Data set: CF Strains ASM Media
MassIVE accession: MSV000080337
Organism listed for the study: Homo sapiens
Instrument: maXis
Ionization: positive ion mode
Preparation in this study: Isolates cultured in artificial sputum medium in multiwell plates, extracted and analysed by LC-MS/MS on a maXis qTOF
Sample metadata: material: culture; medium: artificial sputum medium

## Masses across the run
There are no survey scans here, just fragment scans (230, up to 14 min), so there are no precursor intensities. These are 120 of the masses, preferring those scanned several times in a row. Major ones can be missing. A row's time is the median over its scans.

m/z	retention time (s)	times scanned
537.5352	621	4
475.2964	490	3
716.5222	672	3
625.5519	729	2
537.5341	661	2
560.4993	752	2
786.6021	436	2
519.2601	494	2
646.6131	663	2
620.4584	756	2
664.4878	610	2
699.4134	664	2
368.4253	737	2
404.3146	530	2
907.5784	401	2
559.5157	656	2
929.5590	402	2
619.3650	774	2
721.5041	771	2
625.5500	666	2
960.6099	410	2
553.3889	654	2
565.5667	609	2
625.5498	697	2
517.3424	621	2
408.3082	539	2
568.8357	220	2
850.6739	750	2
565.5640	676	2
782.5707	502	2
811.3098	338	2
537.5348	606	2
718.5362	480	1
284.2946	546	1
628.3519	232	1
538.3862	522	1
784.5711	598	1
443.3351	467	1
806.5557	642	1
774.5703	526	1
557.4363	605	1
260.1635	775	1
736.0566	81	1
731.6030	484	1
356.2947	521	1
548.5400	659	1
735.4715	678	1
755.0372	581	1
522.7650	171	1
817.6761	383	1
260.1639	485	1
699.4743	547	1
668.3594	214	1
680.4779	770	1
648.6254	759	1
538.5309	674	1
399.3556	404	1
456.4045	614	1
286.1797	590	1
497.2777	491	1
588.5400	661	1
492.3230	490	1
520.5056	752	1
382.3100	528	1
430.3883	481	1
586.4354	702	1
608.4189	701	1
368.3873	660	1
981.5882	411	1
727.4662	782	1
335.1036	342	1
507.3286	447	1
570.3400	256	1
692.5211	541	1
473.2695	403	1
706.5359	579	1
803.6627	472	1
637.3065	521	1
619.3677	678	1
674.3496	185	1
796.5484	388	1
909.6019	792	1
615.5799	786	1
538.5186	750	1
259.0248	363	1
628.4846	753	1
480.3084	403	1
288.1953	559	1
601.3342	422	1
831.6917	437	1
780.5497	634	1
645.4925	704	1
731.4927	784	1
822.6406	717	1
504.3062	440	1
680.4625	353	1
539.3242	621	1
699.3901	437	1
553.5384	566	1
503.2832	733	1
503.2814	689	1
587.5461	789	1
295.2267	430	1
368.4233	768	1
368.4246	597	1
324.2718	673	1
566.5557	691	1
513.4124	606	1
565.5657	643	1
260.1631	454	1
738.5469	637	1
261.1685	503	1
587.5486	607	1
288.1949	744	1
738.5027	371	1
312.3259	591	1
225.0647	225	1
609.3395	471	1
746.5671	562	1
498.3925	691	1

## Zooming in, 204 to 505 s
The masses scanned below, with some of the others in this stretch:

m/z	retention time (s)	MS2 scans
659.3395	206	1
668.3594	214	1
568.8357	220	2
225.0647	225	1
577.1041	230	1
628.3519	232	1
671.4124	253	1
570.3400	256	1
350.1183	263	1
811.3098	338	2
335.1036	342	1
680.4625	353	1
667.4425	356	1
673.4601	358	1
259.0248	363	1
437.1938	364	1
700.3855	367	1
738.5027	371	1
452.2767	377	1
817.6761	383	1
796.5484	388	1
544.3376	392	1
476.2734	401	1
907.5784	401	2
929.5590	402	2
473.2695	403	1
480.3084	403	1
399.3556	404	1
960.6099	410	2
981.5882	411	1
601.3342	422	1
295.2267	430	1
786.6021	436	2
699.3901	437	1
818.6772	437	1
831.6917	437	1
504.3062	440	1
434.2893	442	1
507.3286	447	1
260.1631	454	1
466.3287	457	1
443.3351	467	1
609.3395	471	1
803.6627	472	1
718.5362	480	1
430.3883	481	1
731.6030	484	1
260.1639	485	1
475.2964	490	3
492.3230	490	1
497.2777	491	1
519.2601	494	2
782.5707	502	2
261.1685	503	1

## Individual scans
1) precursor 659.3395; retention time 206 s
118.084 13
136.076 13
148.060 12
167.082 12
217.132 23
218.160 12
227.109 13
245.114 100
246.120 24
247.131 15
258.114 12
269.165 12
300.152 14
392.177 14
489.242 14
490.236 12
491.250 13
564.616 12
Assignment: Not annotated.

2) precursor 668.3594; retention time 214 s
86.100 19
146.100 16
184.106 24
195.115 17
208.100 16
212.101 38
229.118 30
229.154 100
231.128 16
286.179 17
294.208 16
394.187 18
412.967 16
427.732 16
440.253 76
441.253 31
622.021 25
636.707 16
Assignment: Ion C30H50N7O10+, likely [M+H]+ of C30H49N7O10; structure open. A better scan would help confirm this. Estimated probability 0.86.
Peaks:
294.208: C17H28NO3+
229.154: C11H21N2O3+
229.118: C10H17N2O4+

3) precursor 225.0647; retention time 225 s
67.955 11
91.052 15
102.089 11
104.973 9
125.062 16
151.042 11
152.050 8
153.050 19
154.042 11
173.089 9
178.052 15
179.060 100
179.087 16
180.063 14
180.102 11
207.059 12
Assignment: Tentatively phenazine-1-carboxylic acid, O=C(O)c1cccc2nc3ccccc3nc12 or a related isomer (C13H8N2O2, [M+H]+). Estimated probability 0.60.
Peaks:
179.060: C12H7N2+
152.050: C11H6N+
Ranked candidates for C13H8N2O2 [M+H]+:
phenazine-1-carboxylic acid, O=C(O)c1cccc2nc3ccccc3nc12, p=39%
not listed, p=61%

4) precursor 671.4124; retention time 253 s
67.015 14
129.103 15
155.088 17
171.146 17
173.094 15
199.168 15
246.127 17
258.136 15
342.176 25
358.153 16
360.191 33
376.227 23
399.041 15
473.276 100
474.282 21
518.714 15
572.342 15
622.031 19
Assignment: Tentative composition C35H55N6O7+. A better scan would help confirm this. Estimated probability 0.76.
Peaks:
572.342: C30H46N5O6+
474.282: C27H40NO6+
376.227: C25H30NO2+
360.191: C19H26N3O4+
342.176: C14H24N5O5+
246.127: C18H16N+
129.103: C6H13N2O+
Ranked candidates:
CC(C)CC(NC(=O)C(Cc1ccccc1)NC(=O)C1CCCN1C(=O)C1CCCN1C(=O)C(NC(=O)C(N)C(C)C)C(C)C)C(=O)O as [M+H]+, p=10%
CCC(C)C(NC(=O)C(CC(C)C)NC(=O)C(Cc1ccc(O)cc1)NC(=O)C(NC(=O)C(N)Cc1ccccc1)C(C)C)C(=O)O as [M+NH4]+, p=3%
not listed, p=87%

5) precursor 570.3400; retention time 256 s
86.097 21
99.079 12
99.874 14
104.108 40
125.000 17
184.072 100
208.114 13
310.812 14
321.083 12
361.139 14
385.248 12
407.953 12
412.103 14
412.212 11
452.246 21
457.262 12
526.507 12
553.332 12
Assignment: Low-mass fragments fit 104.108 C5H14NO+, 86.097 C5H12N+. Possible markers: 104.108 (choline).

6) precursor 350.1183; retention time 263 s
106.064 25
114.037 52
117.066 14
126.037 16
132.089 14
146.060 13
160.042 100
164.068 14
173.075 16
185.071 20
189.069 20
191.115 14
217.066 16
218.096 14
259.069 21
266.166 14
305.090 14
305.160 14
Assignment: Tentatively Ampicillin, CC1(C)SC2C(NC(=O)C(N)c3ccccc3)C(=O)N2C1C(=O)O or a related isomer (C16H19N3O4S, [M+H]+). Estimated probability 0.58.
Peaks:
218.096: C8H16N3O2S+
185.071: C11H9N2O+
173.075: C7H13N2OS+
160.042: C6H10NO2S+
146.060: C9H8NO+
126.037: C6H8NS+
117.066: C4H9N2O2+
114.037: C5H8NS+
106.064: C7H8N+

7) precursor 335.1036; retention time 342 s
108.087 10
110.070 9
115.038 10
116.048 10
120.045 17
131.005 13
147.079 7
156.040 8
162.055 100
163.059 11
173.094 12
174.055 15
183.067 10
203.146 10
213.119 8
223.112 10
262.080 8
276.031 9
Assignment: Tentatively O=c1[nH]c2ccccc2c(O)c1Cc1c(O)c2ccccc2[nH]c1=O (C19H14N2O4, [M+H]+). A better scan would help confirm this. Estimated probability 0.51.
Peaks:
223.112: C16H15O+
174.055: C10H8NO2+
162.055: C9H8NO2+
120.045: C7H6NO+
115.038: C5H7O3+
Ranked candidates for C19H14N2O4 [M+H]+:
O=c1[nH]c2ccccc2c(O)c1Cc1c(O)c2ccccc2[nH]c1=O, p=51%
not listed, p=49%

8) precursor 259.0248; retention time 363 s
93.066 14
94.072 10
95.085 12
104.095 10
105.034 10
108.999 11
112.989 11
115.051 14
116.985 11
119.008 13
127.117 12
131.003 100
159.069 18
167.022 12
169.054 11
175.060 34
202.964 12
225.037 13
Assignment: Losses from the precursor: H2S to 225.037.

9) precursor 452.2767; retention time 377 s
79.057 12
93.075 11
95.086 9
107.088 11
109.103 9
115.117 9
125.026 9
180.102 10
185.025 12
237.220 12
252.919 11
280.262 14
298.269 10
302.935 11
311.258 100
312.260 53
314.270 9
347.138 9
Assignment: Ion formula C21H43NO7P+; adduct and structure open. Estimated probability 0.97.
Peaks:
314.270: C18H36NO3+
311.258: C19H35O3+
280.262: C18H34NO+
237.220: C16H29O+
180.102: C10H14NO2+
95.086: C7H11+

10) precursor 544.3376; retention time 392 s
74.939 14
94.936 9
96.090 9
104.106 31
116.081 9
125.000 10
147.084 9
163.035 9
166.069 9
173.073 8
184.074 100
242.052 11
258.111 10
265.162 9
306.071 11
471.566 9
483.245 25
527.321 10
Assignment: Fragments are those of a lysophosphatidylcholine. Mass fits LPC 20:4, C28H50NO7P, as [M+H]+.
Peaks:
184.074: C5H15NO4P+
125.000: C2H6O4P+
104.106: C5H14NO+

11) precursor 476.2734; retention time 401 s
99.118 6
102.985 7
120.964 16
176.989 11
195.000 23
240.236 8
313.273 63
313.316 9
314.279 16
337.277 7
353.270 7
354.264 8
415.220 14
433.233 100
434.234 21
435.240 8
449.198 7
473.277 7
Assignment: Tentatively the lipid LPE 16:0 (C21H44NO7P, [M+Na]+). Estimated probability 0.64.
Peaks:
433.233: C19H39NaO7P+
415.220: C19H37NaO6P+
313.273: C19H37O3+
99.118: C7H15+

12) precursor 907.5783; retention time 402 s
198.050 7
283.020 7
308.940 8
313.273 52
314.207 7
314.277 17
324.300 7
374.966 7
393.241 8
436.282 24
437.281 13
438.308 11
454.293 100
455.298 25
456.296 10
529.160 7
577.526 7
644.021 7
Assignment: Appears at about the same time as scan 11, and the two masses fit one molecule, C21H44NO7P, as [M+Na]+ there and [2M+H]+ here. So this ion is probably C42H89N2O14P2+.
Peaks:
529.160: C15H35N2O14P2+
314.207: C13H33NO5P+
313.273: C19H37O3+

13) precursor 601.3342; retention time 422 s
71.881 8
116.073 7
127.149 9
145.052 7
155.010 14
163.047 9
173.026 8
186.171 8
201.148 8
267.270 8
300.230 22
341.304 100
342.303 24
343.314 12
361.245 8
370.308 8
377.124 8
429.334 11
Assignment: Tentatively the lipid LPI 18:0 (C27H53O12P, [M+H]+). Estimated probability 0.58.
Peaks:
341.304: C21H41O3+
267.270: C18H35O+
201.148: C11H21O3+
155.010: C3H8O5P+
127.149: C9H19+

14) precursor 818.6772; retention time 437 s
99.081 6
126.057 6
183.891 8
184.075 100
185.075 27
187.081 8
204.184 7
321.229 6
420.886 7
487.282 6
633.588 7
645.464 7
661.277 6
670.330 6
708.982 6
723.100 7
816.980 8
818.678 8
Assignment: Tentatively the lipid PC O-38:2 (C46H90NO7P, [M+NH4]+). What was isolated is the M+1 isotope of that ion. Estimated probability 0.65.

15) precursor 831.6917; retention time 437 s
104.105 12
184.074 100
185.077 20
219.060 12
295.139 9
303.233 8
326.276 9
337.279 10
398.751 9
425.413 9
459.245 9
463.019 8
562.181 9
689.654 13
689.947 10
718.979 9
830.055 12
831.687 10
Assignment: Tentatively the lipid SM 42:0;O4 (C47H97N2O8P, [M+H-H2O]+). A better scan would help confirm this. Estimated probability 0.69.
Peaks:
831.687: C47H96N2O7P+ (precursor)
303.233: C20H31O2+
184.074: C5H15NO4P+

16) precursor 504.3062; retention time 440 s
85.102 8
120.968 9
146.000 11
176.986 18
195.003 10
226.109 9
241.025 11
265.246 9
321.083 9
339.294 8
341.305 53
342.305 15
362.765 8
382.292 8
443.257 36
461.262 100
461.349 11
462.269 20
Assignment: Probably LPE 18:0, C23H48NO7P, as [M+Na]+. Estimated probability 0.82.
Peaks:
461.262: C21H43NaO7P+
443.257: C21H41NaO6P+
341.305: C21H41O3+
195.003: C3H9NaO6P+
146.000: C4H5NO3P+
120.968: C2H2O4P+
85.102: C6H13+

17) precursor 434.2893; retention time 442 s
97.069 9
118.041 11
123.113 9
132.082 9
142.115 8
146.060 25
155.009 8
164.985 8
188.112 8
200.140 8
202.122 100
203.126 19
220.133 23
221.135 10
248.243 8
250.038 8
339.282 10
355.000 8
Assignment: Tentative composition C25H40NO5+. Estimated probability 0.68.
Peaks:
220.133: C13H18NO2+
202.122: C13H16NO+
146.060: C9H8NO+

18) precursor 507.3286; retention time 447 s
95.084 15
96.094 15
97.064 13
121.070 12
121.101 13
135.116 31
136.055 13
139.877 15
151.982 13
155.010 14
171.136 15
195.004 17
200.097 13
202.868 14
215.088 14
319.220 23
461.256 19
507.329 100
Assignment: Tentative composition C27H48NaO7+. Another ion of the same compound would help confirm this.

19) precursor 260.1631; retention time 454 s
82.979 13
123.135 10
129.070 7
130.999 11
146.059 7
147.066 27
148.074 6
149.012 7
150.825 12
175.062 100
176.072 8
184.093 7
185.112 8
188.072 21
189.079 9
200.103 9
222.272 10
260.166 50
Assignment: Tentatively 2-heptyl-3-hydroxy-4(1H)-Quinolone, CCCCCCCc1nc2ccccc2c(O)c1O (C16H21NO2, [M+H]+). Estimated probability 0.52. Likely class: Quinolines and derivatives.
Peaks:
260.166: C16H22NO2+ (precursor)
188.072: C11H10NO2+
176.072: C10H10NO2+
146.059: C9H8NO+
129.070: C10H9+
Ranked candidates for C16H21NO2 [M+H]+:
2-heptyl-3-hydroxy-4(1H)-Quinolone, CCCCCCCc1nc2ccccc2c(O)c1O, p=52%
not listed, p=48%

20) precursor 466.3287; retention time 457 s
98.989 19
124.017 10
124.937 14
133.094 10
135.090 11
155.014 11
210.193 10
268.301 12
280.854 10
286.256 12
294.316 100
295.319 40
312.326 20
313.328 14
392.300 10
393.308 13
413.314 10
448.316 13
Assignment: Tentatively the lipid LPE O-18:1 (C23H48NO6P, [M+H]+). Estimated probability 0.58.
Peaks:
448.316: C23H47NO5P+
312.326: C20H42NO+
294.316: C20H40N+
268.301: C18H38N+

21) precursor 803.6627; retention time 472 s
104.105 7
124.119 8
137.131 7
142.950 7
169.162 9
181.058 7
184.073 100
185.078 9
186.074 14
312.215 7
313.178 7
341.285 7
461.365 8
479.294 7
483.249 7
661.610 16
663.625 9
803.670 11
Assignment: Probably SM 40:1;O3, C45H91N2O7P, as [M+H]+. Estimated probability 0.75.
Peaks:
803.670: C45H92N2O7P+ (precursor)
341.285: C24H37O+
312.215: C17H30NO4+
184.073: C5H15NO4P+

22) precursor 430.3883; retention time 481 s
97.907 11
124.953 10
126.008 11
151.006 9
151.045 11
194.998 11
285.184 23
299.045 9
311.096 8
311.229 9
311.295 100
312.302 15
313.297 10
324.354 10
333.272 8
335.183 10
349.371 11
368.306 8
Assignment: Tentative composition C25H52NO4+. Estimated probability 0.61.
Peaks:
311.295: C20H39O2+

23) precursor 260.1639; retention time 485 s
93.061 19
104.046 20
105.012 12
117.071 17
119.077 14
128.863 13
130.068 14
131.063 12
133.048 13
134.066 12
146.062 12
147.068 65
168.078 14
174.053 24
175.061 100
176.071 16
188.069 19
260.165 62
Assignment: Likely 2-heptyl-3-hydroxy-4(1H)-Quinolone, CCCCCCCc1nc2ccccc2c(O)c1O or a close isomer (C16H21NO2, [M+H]+).

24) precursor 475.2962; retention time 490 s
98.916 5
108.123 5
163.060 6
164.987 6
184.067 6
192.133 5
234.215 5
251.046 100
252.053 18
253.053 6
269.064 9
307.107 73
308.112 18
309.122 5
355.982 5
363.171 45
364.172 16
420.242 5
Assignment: Ion C28H44O4P+, likely [M+H]+ of C28H43O4P; structure open. A better scan would help confirm this. Estimated probability 0.71.
Peaks:
363.171: C20H28O4P+
307.107: C16H20O4P+
251.046: C12H12O4P+
Ranked candidates for C28H43O4P [M+H]+:
CC(C)(C)CC(C)(C)c1ccc(OP(=O)(O)Oc2ccc(C(C)(C)CC(C)(C)C)cc2)cc1, p=21%
bis(4-tert-butylphenyl) 2-ethylhexyl phosphate, CCCCC(CC)COP(=O)(Oc1ccc(C(C)(C)C)cc1)Oc1ccc(C(C)(C)C)cc1, p=9%
bis(2,4-ditert-butylphenyl) hydrogen phosphate, CC(C)(C)c1ccc(OP(=O)(O)Oc2ccc(C(C)(C)C)cc2C(C)(C)C)c(C(C)(C)C)c1, p=7%
bis(4-octylphenyl) hydrogen phosphate, CCCCCCCCc1ccc(OP(=O)(O)Oc2ccc(CCCCCCCC)cc2)cc1, p=4%
not listed, p=59%

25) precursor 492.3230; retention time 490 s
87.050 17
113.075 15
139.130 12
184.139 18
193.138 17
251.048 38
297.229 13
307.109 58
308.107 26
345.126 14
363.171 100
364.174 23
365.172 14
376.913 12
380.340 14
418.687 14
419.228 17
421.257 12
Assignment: Comes out with scan 24, and together they fit one molecule, C28H43O4P, as [M+H]+ there and [M+NH4]+ here. Without that clue: Tentative composition C30H42N3O3+. A better scan would help confirm this.

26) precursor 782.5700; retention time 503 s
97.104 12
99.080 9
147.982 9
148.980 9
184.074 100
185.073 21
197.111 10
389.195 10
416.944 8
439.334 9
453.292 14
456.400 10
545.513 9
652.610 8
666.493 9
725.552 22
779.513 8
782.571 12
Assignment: Probably PC 36:4, C44H80NO8P, as [M+H]+. Estimated probability 0.75.
Peaks:
782.571: C44H81NO8P+ (precursor)
725.552: C42H78O7P+
545.513: C33H69O5+
439.334: C26H48O3P+
184.074: C5H15NO4P+
99.080: C6H11O+

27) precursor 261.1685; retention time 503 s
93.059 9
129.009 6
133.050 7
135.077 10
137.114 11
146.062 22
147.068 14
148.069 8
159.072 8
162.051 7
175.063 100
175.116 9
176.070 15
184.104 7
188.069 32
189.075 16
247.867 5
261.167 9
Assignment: Tentative composition C16H22NO2+. What was isolated is the M+1 isotope of that ion. Estimated probability 0.71.

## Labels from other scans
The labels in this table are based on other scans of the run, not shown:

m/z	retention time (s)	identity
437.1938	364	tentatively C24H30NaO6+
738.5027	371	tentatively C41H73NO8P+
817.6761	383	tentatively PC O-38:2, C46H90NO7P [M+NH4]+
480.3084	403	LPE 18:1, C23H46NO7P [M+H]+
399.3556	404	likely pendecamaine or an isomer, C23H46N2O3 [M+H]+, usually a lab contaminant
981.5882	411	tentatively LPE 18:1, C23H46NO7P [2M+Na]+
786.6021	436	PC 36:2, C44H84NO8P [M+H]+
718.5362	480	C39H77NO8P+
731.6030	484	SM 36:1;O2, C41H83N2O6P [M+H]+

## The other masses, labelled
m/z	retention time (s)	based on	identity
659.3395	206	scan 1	unlabelled
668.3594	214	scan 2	probably C30H49N7O10 [M+H]+
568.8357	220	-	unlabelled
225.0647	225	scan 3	tentatively phenazine-1-carboxylic acid or an isomer, C13H8N2O2 [M+H]+
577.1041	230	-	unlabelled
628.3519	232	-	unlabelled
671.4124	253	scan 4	tentatively C35H55N6O7+
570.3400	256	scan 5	unlabelled
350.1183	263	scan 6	tentatively Ampicillin or an isomer, C16H19N3O4S [M+H]+
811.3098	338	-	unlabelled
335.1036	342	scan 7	tentatively O=c1[nH]c2ccccc2c(O)c1Cc1c(O)c2ccccc2[nH]c1=O, C19H14N2O4 [M+H]+
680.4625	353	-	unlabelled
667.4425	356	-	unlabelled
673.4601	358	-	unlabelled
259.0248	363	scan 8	unlabelled
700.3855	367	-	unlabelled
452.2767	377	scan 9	C21H43NO7P+
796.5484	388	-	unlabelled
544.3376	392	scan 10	LPC 20:4, C28H50NO7P [M+H]+
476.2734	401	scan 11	tentatively LPE 16:0, C21H44NO7P [M+Na]+
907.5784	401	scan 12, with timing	probably [2M+H]+ of the molecule that gives 476.2734 (tentatively LPE 16:0)
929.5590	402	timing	probably [2M+Na]+ of the molecule that gives 476.2734 (tentatively LPE 16:0)
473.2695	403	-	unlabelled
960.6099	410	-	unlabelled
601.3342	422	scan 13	tentatively LPI 18:0, C27H53O12P [M+H]+
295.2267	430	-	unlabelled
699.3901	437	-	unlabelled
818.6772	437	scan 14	perhaps an isotope peak of C46H94N2O7P+
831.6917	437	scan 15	tentatively SM 42:0;O4, C47H97N2O8P [M+H-H2O]+
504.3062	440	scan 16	likely LPE 18:0, C23H48NO7P [M+Na]+
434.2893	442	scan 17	tentatively C25H40NO5+
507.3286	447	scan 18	tentatively C27H48NaO7+
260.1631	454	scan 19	tentatively 2-heptyl-3-hydroxy-4(1H)-Quinolone, C16H21NO2 [M+H]+
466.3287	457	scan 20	tentatively LPE O-18:1, C23H48NO6P [M+H]+
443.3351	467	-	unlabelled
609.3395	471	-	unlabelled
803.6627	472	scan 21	likely SM 40:1;O3, C45H91N2O7P [M+H]+
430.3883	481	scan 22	tentatively C25H52NO4+
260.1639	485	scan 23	likely 2-heptyl-3-hydroxy-4(1H)-Quinolone or an isomer, C16H21NO2 [M+H]+
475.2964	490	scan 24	probably C28H43O4P [M+H]+
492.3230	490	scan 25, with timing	tentatively C30H42N3O3+, though it may just be [M+NH4]+ of the molecule that gives 475.2964 (C28H43O4P)
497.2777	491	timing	probably [M+Na]+ of the molecule that gives 475.2964 (C28H43O4P)
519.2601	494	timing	probably [M+2Na-H]+ of the molecule that gives 475.2964 (C28H43O4P)
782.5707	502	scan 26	likely PC 36:4, C44H80NO8P [M+H]+
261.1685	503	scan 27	perhaps an isotope peak of C16H22NO2+

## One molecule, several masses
- At 401 s, 3 masses probably come from one molecule, tentatively LPE 16:0 (C21H44NO7P): 476.2734 [M+Na]+, 907.5784 [2M+H]+ and 929.5590 [2M+Na]+.
- At 490 s, 3 masses probably come from one molecule, C28H43O4P: 475.2964 [M+H]+, 497.2777 [M+Na]+ and 519.2601 [M+2Na-H]+.